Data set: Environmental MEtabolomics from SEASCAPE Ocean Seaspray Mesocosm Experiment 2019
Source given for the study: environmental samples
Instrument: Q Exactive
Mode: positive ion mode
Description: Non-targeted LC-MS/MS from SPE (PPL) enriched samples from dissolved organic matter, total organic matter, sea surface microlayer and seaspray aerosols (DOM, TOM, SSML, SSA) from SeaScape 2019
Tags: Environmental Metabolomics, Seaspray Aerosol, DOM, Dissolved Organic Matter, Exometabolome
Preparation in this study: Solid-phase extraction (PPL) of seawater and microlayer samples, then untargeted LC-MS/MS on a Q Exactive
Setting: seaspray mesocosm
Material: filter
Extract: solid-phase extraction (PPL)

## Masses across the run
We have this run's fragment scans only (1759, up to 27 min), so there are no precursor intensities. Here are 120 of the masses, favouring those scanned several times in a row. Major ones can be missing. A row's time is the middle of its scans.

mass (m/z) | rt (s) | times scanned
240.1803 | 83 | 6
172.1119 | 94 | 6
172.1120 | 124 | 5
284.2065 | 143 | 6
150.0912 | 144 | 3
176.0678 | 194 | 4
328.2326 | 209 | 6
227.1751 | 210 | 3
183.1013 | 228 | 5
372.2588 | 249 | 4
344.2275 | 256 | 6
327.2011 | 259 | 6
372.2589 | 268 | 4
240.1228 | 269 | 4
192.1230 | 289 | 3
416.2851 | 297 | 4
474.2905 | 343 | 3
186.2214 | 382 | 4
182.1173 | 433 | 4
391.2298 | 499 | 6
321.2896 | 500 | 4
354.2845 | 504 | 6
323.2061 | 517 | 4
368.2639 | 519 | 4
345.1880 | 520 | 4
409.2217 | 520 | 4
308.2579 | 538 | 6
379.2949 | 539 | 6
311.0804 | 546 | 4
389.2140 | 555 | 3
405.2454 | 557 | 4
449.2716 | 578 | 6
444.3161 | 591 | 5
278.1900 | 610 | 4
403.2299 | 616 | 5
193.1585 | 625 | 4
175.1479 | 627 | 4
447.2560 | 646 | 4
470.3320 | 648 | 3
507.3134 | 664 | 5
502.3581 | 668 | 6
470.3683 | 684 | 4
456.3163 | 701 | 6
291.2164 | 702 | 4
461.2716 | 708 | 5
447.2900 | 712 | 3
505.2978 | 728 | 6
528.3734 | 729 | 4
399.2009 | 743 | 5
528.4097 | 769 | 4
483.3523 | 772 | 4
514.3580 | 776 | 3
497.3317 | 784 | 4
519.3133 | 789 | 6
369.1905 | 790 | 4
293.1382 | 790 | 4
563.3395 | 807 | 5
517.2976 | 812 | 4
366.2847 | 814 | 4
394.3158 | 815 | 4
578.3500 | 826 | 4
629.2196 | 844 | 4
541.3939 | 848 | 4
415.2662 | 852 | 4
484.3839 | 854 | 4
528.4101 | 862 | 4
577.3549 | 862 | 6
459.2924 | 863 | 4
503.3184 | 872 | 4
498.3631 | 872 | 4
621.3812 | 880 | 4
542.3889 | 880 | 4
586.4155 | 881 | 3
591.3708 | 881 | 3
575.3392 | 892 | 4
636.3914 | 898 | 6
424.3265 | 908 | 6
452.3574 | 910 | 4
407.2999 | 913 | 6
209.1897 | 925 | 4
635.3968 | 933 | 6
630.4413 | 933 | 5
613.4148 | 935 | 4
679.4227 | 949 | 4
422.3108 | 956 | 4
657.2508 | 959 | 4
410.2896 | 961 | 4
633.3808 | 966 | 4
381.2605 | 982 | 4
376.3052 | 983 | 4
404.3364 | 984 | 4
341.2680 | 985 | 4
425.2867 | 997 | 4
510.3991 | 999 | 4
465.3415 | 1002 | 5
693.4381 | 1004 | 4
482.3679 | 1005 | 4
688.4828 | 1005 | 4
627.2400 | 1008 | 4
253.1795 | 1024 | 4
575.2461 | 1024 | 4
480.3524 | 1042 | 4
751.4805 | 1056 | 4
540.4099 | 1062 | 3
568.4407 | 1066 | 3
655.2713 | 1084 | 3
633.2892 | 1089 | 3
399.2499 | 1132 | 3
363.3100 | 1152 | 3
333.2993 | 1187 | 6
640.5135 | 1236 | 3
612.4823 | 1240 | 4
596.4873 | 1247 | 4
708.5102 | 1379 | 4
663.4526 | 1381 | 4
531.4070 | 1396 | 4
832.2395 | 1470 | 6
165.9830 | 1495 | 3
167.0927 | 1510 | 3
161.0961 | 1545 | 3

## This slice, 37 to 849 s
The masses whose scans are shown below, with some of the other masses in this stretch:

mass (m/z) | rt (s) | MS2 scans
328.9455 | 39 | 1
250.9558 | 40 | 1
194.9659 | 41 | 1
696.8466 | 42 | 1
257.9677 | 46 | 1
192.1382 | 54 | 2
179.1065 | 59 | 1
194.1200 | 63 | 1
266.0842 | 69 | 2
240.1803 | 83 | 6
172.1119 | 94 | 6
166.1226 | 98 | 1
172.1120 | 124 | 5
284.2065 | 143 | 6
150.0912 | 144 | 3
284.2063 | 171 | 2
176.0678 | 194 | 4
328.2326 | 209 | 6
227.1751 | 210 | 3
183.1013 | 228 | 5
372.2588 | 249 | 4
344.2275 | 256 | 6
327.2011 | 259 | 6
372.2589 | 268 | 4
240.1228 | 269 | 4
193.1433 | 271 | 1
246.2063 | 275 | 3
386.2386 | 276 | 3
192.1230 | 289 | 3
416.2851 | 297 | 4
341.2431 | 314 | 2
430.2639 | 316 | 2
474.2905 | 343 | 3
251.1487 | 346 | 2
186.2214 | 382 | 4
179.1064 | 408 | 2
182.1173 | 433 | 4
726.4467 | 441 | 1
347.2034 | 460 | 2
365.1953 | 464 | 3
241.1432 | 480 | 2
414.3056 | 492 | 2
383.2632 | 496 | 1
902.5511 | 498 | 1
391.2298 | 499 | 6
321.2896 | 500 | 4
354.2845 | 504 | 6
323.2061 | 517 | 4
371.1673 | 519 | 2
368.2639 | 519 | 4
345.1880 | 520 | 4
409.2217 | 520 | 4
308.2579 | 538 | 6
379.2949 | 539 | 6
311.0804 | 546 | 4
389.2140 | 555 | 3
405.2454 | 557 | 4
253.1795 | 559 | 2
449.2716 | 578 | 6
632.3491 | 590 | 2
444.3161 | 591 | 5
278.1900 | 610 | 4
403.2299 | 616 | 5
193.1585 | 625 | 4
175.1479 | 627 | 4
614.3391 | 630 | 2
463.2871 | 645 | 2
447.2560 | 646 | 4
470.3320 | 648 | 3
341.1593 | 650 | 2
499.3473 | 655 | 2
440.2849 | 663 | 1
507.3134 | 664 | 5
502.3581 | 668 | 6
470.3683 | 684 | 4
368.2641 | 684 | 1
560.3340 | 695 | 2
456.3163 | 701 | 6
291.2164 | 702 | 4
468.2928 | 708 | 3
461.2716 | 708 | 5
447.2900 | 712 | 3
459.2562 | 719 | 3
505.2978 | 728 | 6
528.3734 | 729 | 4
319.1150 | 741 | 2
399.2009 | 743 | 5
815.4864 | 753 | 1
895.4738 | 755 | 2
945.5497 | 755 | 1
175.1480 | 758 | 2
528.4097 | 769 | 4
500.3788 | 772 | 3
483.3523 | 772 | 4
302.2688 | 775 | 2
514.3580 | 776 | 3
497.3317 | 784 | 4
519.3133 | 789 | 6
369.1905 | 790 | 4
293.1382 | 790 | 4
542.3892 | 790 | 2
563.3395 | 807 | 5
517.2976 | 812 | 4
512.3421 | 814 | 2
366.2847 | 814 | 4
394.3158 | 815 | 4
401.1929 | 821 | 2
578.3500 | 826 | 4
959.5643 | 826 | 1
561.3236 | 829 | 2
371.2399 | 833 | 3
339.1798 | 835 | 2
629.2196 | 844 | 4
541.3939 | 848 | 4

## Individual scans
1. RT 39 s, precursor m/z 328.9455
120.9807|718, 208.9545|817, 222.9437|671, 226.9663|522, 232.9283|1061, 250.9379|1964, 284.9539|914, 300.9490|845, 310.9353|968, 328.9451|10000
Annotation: Likely inorganic or metal-containing ion. Confidence 0.65.

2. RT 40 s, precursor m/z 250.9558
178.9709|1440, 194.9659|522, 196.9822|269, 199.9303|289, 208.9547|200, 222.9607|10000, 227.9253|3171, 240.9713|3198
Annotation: Likely inorganic or metal-containing ion. Confidence 0.80.

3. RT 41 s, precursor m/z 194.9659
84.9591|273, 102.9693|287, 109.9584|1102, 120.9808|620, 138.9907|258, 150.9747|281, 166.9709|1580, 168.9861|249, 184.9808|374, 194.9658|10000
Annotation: Likely inorganic or metal-containing ion. Confidence 0.65.

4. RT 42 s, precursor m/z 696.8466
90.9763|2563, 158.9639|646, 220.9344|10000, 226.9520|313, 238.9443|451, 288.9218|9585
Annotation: Likely inorganic or metal-containing ion. Confidence 0.80.

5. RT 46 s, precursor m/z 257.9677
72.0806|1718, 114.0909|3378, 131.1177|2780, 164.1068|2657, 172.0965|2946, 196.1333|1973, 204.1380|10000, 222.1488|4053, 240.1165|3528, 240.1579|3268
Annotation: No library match. No confident formula.

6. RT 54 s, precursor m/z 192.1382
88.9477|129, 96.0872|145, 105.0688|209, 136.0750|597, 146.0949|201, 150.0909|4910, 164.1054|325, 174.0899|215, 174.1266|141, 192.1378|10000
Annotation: C12H18NO+; most likely C12H17NO as [M+H]+. No structure assigned. This scan alone may not settle the call. Confidence 0.84.
Peak assignments: 105.0688: C8H9+; 136.0750: C8H10NO+; 150.0909: C9H12NO+; 192.1378: precursor

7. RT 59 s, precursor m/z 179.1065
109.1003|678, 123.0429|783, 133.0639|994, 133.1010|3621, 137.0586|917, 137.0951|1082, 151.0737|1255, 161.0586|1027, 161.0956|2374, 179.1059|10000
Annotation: Ion formula C11H15O2+; adduct and structure open. This scan alone may not settle the call. Confidence 0.98.
Peak assignments: 109.1003: C8H13+; 123.0429: C7H7O2+; 133.0639: C9H9O+; 133.1010: C10H13+; 137.0586: C8H9O2+; 137.0951: C9H13O+; 161.0956: C11H13O+; 179.1059: precursor

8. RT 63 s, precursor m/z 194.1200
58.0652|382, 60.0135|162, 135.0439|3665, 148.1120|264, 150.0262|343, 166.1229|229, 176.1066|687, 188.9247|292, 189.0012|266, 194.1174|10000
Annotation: C11H16NO2+; most likely C11H15NO2 as [M+H]+. No structure assigned. Confidence 0.84.
Structure candidates for C11H15NO2 [M+H]+, most likely first: 4% 1,3-Benzodioxolylbutanamine, CCC(N)Cc1ccc2c(c1)OCO2; 3% CNC(C)Cc1cccc(C(=O)O)c1 (in silico); 3% 2-phenyl-2-(propan-2-ylamino)acetic acid, CC(C)NC(C(=O)O)c1ccccc1; 90% something else
Peak assignments: 58.0652: C3H8N+; 135.0439: C8H7O2+; 148.1120: C10H14N+; 166.1229: C10H16NO+; 176.1066: C11H14NO+; 194.1174: precursor

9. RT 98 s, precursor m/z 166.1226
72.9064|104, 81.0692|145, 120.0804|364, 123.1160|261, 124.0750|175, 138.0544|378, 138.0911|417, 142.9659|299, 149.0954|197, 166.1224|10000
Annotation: Tentative composition C10H16NO+. Confidence 0.86.
Peak assignments: 81.0692: C6H9+; 120.0804: C8H10N+; 123.1160: C9H15+; 124.0750: C7H10NO+; 138.0911: C8H12NO+; 149.0954: C10H13O+; 166.1224: precursor

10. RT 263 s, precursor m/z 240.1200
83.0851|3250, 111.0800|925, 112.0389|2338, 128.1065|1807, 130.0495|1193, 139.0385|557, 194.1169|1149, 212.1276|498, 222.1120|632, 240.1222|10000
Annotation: C12H18NO4+; most likely C12H17NO4 as [M+H]+. No structure assigned. Confidence 0.81.
Peak assignments: 83.0851: C6H11+; 111.0800: C7H11O+; 112.0389: C5H6NO2+; 128.1065: C7H14NO+; 130.0495: C5H8NO3+; 139.0385: C7H7O3+; 194.1169: C11H16NO2+; 212.1276: C11H18NO3+; 222.1120: C12H16NO3+; 240.1222: precursor

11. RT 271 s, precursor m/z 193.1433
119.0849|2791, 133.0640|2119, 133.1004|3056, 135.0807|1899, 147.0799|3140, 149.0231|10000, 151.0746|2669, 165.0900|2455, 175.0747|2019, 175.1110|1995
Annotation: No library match. No confident formula.

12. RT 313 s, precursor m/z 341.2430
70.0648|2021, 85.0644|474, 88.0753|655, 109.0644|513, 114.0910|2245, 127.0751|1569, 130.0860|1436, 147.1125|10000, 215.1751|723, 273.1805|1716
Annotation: C18H33N2O4+; most likely C18H32N2O4 as [M+H]+. No structure assigned. Confidence 0.79.
Peak assignments: 70.0648: C4H8N+; 85.0644: C5H9O+; 88.0753: C4H10NO+; 109.0644: C7H9O+; 114.0910: C6H12NO+; 127.0751: C7H11O2+; 130.0860: C6H12NO2+; 147.1125: C6H15N2O2+; 215.1751: C11H23N2O2+; 273.1805: C13H25N2O4+

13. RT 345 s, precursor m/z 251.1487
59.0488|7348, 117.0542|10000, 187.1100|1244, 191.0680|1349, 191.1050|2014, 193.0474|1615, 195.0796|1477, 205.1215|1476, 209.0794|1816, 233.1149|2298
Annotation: C11H23O6+; most likely C11H22O6 as [M+H]+. No structure assigned. Confidence 0.85.
Peak assignments: 59.0488: C3H7O+; 117.0542: C5H9O3+

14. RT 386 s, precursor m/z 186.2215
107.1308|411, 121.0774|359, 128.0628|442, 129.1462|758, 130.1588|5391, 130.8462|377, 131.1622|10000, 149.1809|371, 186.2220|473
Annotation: Ion formula C12H28N+; adduct and structure open. Some main peaks are unassigned, so the spectrum may be mixed.

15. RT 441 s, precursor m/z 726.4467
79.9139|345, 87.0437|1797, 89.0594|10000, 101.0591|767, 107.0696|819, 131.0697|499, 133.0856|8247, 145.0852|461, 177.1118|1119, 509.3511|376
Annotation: C31H68NO17+; most likely C31H64O17 as [M+NH4]+. No structure assigned. Confidence 0.79. Likely class: Glycerolipids.
Structure candidates for C31H64O17 [M+NH4]+, most likely first: 7% OCCOCCOCCOCCOCCOCCOCCOCC(O)COCCOCCOCCOCCOCCOCCOCCO (in silico); 3% OCCOCCOCCOCCOCCOCCOCCOCCOCC(O)COCCOCCOCCOCCOCCOCCO (in silico); 90% something else
Peak assignments: 87.0437: C4H7O2+; 89.0594: C4H9O2+; 101.0591: C5H9O2+; 107.0696: C4H11O3+; 131.0697: C6H11O3+; 133.0856: C6H13O3+; 145.0852: C7H13O3+; 177.1118: C8H17O4+

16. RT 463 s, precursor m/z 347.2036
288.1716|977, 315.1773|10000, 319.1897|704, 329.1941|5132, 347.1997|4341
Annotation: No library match. No confident formula. Precursor loses H2O to 329.1941, CH4O to 315.1773.

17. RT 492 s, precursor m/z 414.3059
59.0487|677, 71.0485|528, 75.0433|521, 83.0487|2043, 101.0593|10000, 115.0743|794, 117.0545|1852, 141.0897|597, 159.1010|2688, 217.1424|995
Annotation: Tentative composition C19H44NO8+. Confidence 0.68.
Peak assignments: 59.0487: C3H7O+; 71.0485: C4H7O+; 75.0433: C3H7O2+; 83.0487: C5H7O+; 101.0593: C5H9O2+; 115.0743: C6H11O2+; 117.0545: C5H9O3+; 159.1010: C8H15O3+; 217.1424: C11H21O4+

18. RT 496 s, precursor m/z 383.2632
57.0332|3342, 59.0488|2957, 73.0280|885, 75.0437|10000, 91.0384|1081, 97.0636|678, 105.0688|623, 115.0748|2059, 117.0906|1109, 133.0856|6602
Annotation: C18H39O8+; most likely C18H38O8 as [M+H]+. No structure assigned. Confidence 0.82.
Peak assignments: 57.0332: C3H5O+; 59.0488: C3H7O+; 73.0280: C3H5O2+; 75.0437: C3H7O2+; 91.0384: C3H7O3+; 105.0688: C8H9+; 115.0748: C6H11O2+; 117.0906: C6H13O2+; 133.0856: C6H13O3+

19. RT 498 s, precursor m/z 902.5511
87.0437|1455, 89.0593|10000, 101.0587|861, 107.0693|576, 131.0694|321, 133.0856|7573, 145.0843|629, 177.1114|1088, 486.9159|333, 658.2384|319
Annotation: Tentative composition C39H84NO21+. Confidence 0.61.
Peak assignments: 87.0437: C4H7O2+; 89.0593: C4H9O2+; 101.0587: C5H9O2+; 107.0693: C4H11O3+; 133.0856: C6H13O3+; 177.1114: C8H17O4+

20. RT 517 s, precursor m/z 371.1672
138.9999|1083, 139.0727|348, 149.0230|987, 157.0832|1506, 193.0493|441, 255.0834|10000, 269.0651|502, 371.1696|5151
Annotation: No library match. Ranked ion formulas (unconfirmed): C16H28NaO8+ 0.52. The first would be C16H28O8 as [M+Na]+. If C16H28NaO8+: assigned ions: 255.0834 C10H16NaO6+, 193.0493 C10H9O4+, 157.0832 C6H14NaO3+, 149.0230 C8H5O3+, 138.9999 C4H4NaO4+.

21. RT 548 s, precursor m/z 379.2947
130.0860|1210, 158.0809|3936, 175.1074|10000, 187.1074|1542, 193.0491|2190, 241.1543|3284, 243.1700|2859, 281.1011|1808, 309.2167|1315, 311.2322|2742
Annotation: C22H39N2O3+; most likely C22H38N2O3 as [M+H]+. No structure assigned. Confidence 0.83.
Peak assignments: 130.0860: C6H12NO2+; 158.0809: C7H12NO3+; 175.1074: C7H15N2O3+; 187.1074: C8H15N2O3+; 241.1543: C12H21N2O3+; 243.1700: C12H23N2O3+; 309.2167: C17H29N2O3+; 311.2322: C17H31N2O3+

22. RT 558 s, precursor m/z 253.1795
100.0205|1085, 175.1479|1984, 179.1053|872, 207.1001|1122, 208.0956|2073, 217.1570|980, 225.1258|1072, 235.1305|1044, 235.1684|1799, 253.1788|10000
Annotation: Ion formula C15H25O3+; adduct and structure open.

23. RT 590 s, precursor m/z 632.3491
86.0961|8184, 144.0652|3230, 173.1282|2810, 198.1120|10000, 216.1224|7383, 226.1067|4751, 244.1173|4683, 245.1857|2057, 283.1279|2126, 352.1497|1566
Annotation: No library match. Ranked ion formulas (unconfirmed): C28H50N5O11+ 0.52. The first would be C28H49N5O11 as [M+H]+. If C28H50N5O11+: fragments: 352.1497 C16H22N3O6+, 283.1279 C13H19N2O5+, 245.1857 C12H25N2O3+, 244.1173 C11H18NO5+, 226.1067 C11H16NO4+, 216.1224 C10H18NO4+, 198.1120 C10H16NO3+, 173.1282 C8H17N2O2+, 144.0652 C6H10NO3+, 86.0961 C5H12N+.

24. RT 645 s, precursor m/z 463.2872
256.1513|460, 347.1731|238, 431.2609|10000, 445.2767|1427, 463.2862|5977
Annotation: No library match. No confident formula. Precursor loses H2O to 445.2767, CH4O to 431.2609.

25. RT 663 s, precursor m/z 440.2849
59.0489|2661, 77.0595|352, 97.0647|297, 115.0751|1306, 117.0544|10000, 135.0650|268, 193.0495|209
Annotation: C20H42NO9+; most likely C20H38O9 as [M+NH4]+. No structure assigned. Confidence 0.85.
Peak assignments: 59.0489: C3H7O+; 115.0751: C6H11O2+; 117.0544: C5H9O3+

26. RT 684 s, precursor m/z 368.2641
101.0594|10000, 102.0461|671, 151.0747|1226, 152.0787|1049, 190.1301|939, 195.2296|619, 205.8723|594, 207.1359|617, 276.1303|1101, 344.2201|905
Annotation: C17H38NO7+; most likely C17H34O7 as [M+NH4]+. No structure assigned. This scan alone may not settle the call. Confidence 0.89.
Peak assignments: 101.0594: C5H9O2+; 151.0747: C9H11O2+

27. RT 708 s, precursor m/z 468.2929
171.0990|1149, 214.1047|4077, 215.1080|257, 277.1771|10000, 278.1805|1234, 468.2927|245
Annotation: Tentative composition C23H43NNaO7+. Confidence 0.71.
Peak assignments: 171.0990: C7H16NaO3+; 214.1047: C8H17NNaO4+; 277.1771: C15H26NaO3+; 468.2927: precursor

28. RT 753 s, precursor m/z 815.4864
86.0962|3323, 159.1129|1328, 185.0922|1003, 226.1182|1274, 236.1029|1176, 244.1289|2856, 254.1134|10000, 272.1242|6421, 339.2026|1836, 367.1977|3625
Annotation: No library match. No confident formula. Fragments with one fitting formula: 159.1129 C7H15N2O2+, 86.0962 C5H12N+. Commonly read as 86.0962 (leucine or isoleucine immonium), though other structures fit.

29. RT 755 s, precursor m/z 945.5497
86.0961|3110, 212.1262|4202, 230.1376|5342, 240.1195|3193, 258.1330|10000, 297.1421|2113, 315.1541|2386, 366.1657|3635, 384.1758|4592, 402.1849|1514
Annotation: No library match. No confident formula. Fragments with one fitting formula: 86.0961 C5H12N+. Commonly read as 86.0961 (leucine or isoleucine immonium), though other structures fit.

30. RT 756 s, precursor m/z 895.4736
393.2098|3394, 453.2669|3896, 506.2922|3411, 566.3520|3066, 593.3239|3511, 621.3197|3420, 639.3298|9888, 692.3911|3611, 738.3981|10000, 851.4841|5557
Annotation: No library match. No confident formula. Precursor loses CO2 to 851.4841.

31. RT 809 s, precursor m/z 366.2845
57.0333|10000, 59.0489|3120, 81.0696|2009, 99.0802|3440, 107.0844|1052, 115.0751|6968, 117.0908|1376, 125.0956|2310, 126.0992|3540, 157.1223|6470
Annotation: C18H40NO6+; most likely C18H36O6 as [M+NH4]+. No structure assigned. Confidence 0.95.
Structure candidates for C18H36O6 [M+NH4]+, most likely first: 38% C=CCOCC(C)OCC(C)OCC(C)OCC(C)OCC(C)O; 17% C=CCOC(C)COC(C)COC(C)COC(C)COC(C)CO; 16% CC1COC(C)COC(C)COC(C)COC(C)COC(C)CO1; 29% something else
Peak assignments: 57.0333: C3H5O+; 59.0489: C3H7O+; 81.0696: C6H9+; 99.0802: C6H11O+; 107.0844: C8H11+; 115.0751: C6H11O2+; 117.0908: C6H13O2+; 125.0956: C8H13O+; 157.1223: C9H17O2+

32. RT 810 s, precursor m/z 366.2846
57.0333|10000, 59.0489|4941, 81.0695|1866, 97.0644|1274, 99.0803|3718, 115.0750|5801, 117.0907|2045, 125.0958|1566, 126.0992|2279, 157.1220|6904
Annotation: C18H40NO6+; most likely C18H36O6 as [M+NH4]+. No structure assigned. Confidence 0.96.
Structure candidates for C18H36O6 [M+NH4]+, most likely first: 38% C=CCOCC(C)OCC(C)OCC(C)OCC(C)OCC(C)O; 17% C=CCOC(C)COC(C)COC(C)COC(C)COC(C)CO; 16% CC1COC(C)COC(C)COC(C)COC(C)COC(C)CO1; 29% something else
Peak assignments: 57.0333: C3H5O+; 59.0489: C3H7O+; 81.0695: C6H9+; 97.0644: C6H9O+; 99.0803: C6H11O+; 115.0750: C6H11O2+; 117.0907: C6H13O2+; 125.0958: C8H13O+; 157.1220: C9H17O2+

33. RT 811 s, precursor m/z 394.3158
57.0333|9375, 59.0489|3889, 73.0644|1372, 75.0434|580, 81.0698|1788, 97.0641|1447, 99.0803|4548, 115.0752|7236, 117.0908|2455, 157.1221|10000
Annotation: C20H44NO6+; most likely C20H40O6 as [M+NH4]+. No structure assigned. Confidence 0.96.
Structure candidates for C20H40O6 [M+NH4]+, most likely first: 8% C=CCOCC(C)OCC(C)OCC(C)OCC(C)OCC(C)OCC (in silico); 4% C=CCOC(C)COC(C)COC(C)COC(C)COC(C)COCC (in silico); 88% something else
Peak assignments: 57.0333: C3H5O+; 59.0489: C3H7O+; 73.0644: C4H9O+; 75.0434: C3H7O2+; 81.0698: C6H9+; 97.0641: C6H9O+; 99.0803: C6H11O+; 115.0752: C6H11O2+; 117.0908: C6H13O2+; 157.1221: C9H17O2+

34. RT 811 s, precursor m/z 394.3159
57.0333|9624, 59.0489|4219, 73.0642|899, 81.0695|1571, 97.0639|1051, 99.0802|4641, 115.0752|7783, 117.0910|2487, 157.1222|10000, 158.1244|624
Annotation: C20H44NO6+; most likely C20H40O6 as [M+NH4]+. No structure assigned. Confidence 0.97.
Structure candidates for C20H40O6 [M+NH4]+, most likely first: 8% C=CCOCC(C)OCC(C)OCC(C)OCC(C)OCC(C)OCC (in silico); 4% C=CCOC(C)COC(C)COC(C)COC(C)COC(C)COCC (in silico); 88% something else
Peak assignments: 57.0333: C3H5O+; 59.0489: C3H7O+; 73.0642: C4H9O+; 81.0695: C6H9+; 97.0639: C6H9O+; 99.0802: C6H11O+; 115.0752: C6H11O2+; 117.0910: C6H13O2+; 157.1222: C9H17O2+

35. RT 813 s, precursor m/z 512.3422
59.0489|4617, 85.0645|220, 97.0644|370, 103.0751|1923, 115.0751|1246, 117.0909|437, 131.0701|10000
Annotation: Tentative composition C24H50NO10+. Confidence 0.64.
Peak assignments: 59.0489: C3H7O+; 103.0751: C5H11O2+; 115.0751: C6H11O2+; 117.0909: C6H13O2+; 131.0701: C6H11O3+

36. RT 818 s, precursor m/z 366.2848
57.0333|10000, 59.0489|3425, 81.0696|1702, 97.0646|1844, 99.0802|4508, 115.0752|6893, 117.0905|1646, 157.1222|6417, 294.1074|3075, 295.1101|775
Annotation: C18H40NO6+; most likely C18H36O6 as [M+NH4]+. No structure assigned. Confidence 0.96.
Structure candidates for C18H36O6 [M+NH4]+, most likely first: 38% C=CCOCC(C)OCC(C)OCC(C)OCC(C)OCC(C)O; 17% C=CCOC(C)COC(C)COC(C)COC(C)COC(C)CO; 16% CC1COC(C)COC(C)COC(C)COC(C)COC(C)CO1; 29% something else
Peak assignments: 57.0333: C3H5O+; 59.0489: C3H7O+; 81.0696: C6H9+; 97.0646: C6H9O+; 99.0802: C6H11O+; 115.0752: C6H11O2+; 117.0905: C6H13O2+; 157.1222: C9H17O2+

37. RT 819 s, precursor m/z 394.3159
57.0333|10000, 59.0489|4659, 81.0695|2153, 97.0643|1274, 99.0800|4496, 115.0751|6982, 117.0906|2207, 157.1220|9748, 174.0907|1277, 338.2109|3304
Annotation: C20H44NO6+; most likely C20H40O6 as [M+NH4]+. No structure assigned. Confidence 0.96.
Structure candidates for C20H40O6 [M+NH4]+, most likely first: 8% C=CCOCC(C)OCC(C)OCC(C)OCC(C)OCC(C)OCC (in silico); 4% C=CCOC(C)COC(C)COC(C)COC(C)COC(C)COCC (in silico); 88% something else
Peak assignments: 57.0333: C3H5O+; 59.0489: C3H7O+; 81.0695: C6H9+; 97.0643: C6H9O+; 99.0800: C6H11O+; 115.0751: C6H11O2+; 117.0906: C6H13O2+; 157.1220: C9H17O2+

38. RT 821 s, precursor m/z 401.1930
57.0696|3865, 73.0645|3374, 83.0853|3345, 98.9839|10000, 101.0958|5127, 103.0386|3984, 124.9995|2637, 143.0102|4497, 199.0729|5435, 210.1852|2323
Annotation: C16H34O9P+; most likely C16H33O9P as [M+H]+. No structure assigned. Confidence 0.95.
Structure candidates for C16H33O9P [M+H]+, most likely first: 19% CCCCOCCOP(=O)(OCCOCCCC)OCCOCC(=O)O (in silico); 81% something else
Peak assignments: 57.0696: C4H9+; 73.0645: C4H9O+; 83.0853: C6H11+; 98.9839: H4O4P+; 101.0958: C6H13O+; 103.0386: C4H7O3+; 124.9995: C2H6O4P+; 143.0102: C2H8O5P+; 199.0729: C6H16O5P+

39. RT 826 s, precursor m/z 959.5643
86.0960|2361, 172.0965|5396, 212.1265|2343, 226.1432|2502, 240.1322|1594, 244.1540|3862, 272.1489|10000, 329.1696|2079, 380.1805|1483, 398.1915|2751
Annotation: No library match. No confident formula. Fragments with one fitting formula: 172.0965 C8H14NO3+, 86.0960 C5H12N+. Commonly read as 86.0960 (leucine or isoleucine immonium), though other structures fit.

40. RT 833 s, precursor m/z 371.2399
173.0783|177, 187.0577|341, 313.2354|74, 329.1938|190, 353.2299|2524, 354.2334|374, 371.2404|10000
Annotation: C18H36NaO6+; most likely C18H36O6 as [M+Na]+. No structure assigned. Confidence 0.98.
Peak assignments: 173.0783: C6H14NaO4+; 187.0577: C6H12NaO5+; 329.1938: C15H30NaO6+; 353.2299: C18H34NaO5+; 371.2404: precursor

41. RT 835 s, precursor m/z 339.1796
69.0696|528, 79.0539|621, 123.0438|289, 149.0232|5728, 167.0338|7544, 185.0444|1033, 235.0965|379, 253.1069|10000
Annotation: Ion formula C18H27O6+; adduct and structure open. Confidence 1.00.
Peak assignments: 69.0696: C5H9+; 79.0539: C6H7+; 149.0232: C8H5O3+; 167.0338: C8H7O4+; 185.0444: C8H9O5+; 253.1069: C13H17O5+

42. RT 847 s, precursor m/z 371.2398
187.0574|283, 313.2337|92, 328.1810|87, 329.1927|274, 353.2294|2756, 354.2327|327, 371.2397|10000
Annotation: C18H36NaO6+; most likely C18H36O6 as [M+Na]+. No structure assigned. Confidence 0.98.
Peak assignments: 187.0574: C6H12NaO5+; 329.1927: C15H30NaO6+; 353.2294: C18H34NaO5+; 371.2397: precursor

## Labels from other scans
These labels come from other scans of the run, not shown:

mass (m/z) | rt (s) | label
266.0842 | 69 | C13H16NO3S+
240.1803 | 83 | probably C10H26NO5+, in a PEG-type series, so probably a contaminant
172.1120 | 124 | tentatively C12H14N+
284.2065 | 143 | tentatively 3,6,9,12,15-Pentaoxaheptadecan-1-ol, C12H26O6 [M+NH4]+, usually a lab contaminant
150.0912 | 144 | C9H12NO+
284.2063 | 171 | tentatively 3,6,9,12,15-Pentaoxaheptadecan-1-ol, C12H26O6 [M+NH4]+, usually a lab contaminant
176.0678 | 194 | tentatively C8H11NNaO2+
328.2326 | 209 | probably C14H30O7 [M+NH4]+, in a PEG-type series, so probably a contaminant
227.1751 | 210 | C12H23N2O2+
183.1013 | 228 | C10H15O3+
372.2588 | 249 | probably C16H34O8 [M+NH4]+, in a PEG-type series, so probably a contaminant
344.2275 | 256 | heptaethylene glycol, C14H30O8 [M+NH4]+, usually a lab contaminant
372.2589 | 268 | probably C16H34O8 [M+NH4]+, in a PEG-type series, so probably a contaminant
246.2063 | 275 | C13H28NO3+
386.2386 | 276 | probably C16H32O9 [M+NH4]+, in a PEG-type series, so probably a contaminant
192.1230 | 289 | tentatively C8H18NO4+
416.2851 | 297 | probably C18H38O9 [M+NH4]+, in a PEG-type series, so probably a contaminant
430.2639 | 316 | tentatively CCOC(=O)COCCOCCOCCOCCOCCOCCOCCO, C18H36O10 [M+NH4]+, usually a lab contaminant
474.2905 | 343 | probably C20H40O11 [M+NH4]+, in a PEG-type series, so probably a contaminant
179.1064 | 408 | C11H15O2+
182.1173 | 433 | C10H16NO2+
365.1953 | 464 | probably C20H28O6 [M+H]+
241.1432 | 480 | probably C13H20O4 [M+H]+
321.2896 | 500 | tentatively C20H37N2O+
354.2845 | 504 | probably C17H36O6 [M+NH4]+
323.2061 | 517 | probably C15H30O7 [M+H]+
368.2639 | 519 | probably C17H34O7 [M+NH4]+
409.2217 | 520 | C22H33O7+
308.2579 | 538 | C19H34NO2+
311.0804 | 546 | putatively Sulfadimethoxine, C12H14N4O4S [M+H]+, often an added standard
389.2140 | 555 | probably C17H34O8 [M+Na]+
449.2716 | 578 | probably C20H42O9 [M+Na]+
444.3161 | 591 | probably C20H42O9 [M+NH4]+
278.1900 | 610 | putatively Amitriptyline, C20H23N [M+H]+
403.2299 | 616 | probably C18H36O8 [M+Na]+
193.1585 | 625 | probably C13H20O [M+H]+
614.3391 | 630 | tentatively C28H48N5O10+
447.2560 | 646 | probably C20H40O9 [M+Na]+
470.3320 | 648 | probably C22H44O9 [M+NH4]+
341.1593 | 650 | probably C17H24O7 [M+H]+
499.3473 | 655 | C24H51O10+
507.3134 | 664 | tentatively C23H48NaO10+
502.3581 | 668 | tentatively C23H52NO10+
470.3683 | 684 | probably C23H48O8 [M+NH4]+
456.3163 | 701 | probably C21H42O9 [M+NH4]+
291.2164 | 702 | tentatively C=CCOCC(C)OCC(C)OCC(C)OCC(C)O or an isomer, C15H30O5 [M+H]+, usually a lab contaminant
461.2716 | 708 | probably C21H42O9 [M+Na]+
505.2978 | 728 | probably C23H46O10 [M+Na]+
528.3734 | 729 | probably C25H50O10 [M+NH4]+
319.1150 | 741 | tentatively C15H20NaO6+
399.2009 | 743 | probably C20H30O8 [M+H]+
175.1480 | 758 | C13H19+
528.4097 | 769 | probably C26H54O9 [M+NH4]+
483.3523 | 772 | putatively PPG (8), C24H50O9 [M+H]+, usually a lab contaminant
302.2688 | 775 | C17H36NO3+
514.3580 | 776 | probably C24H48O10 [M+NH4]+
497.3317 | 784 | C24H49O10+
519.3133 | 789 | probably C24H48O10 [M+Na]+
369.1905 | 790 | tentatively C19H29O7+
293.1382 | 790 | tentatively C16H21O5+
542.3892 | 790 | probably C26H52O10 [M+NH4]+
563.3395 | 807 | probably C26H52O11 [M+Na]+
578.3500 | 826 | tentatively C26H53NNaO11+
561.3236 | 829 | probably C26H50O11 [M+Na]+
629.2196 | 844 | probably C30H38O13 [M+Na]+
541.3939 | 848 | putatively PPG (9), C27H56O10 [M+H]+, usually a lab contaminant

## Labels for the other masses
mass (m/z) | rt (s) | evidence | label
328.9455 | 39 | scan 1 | probably an inorganic or metal-containing ion
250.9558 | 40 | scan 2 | probably an inorganic or metal-containing ion
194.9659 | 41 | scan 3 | probably an inorganic or metal-containing ion
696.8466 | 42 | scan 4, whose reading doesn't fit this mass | no label
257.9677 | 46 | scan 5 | no label
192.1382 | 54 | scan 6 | probably C12H17NO [M+H]+
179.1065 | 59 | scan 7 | probably C11H15O2+
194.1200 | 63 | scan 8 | probably C11H15NO2 [M+H]+
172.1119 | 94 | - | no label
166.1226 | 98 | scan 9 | tentatively C10H16NO+
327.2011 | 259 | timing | probably [M+H]+ of the molecule that gives 344.2275 (heptaethylene glycol), usually a lab contaminant
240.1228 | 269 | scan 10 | probably C12H17NO4 [M+H]+
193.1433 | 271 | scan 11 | no label
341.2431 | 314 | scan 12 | probably C18H32N2O4 [M+H]+
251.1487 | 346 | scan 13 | probably C11H22O6 [M+H]+
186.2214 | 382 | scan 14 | probably C12H28N+ (the spectrum may be mixed)
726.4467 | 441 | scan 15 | probably C31H64O17 [M+NH4]+, in a PEG-type series, so probably a contaminant
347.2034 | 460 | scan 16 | no label
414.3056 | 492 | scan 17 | tentatively C19H44NO8+
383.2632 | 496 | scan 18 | probably C18H38O8 [M+H]+
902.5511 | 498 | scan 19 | tentatively C39H84NO21+, in a PEG-type series, so probably a contaminant
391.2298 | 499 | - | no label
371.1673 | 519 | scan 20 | no label
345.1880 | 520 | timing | probably [M+Na]+ of the molecule that gives 323.2061 (C15H30O7)
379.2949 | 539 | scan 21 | probably C22H38N2O3 [M+H]+
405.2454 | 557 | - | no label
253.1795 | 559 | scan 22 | probably C15H25O3+
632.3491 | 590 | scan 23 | no label
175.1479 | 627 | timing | probably [M+H-H2O]+ of the molecule that gives 193.1585 (C13H20O)
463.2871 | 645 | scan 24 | no label
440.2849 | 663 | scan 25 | probably C20H38O9 [M+NH4]+
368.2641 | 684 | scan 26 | probably C17H34O7 [M+NH4]+
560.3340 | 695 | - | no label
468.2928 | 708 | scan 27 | tentatively C23H43NNaO7+
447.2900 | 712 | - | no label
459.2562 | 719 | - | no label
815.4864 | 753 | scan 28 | no label
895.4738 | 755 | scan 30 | no label
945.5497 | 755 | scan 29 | no label
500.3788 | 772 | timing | probably [M+NH4]+ of the molecule that gives 483.3523 (putatively PPG (8)), usually a lab contaminant
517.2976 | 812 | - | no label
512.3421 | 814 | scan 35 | tentatively C24H50NO10+
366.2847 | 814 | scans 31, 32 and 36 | probably C18H36O6 [M+NH4]+
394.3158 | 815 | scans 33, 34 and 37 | probably C20H40O6 [M+NH4]+
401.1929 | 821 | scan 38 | probably C16H33O9P [M+H]+
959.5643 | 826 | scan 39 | no label
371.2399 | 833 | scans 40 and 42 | probably C18H36O6 [M+Na]+, in a PEG-type series, so probably a contaminant
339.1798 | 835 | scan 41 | C18H27O6+

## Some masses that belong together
- At 256 s, 2 masses probably come from one molecule, heptaethylene glycol (C14H30O8), usually a lab contaminant: 344.2275 [M+NH4]+ and 327.2011 [M+H]+.
- At 517 s, 2 masses probably come from one molecule, C15H30O7: 323.2061 [M+H]+ and 345.1880 [M+Na]+.
- At 625 s, 2 masses probably come from one molecule, C13H20O: 193.1585 [M+H]+ and 175.1479 [M+H-H2O]+.
- At 772 s, 2 masses probably come from one molecule, putatively PPG (8) (C24H50O9), usually a lab contaminant: 483.3523 [M+H]+ and 500.3788 [M+NH4]+.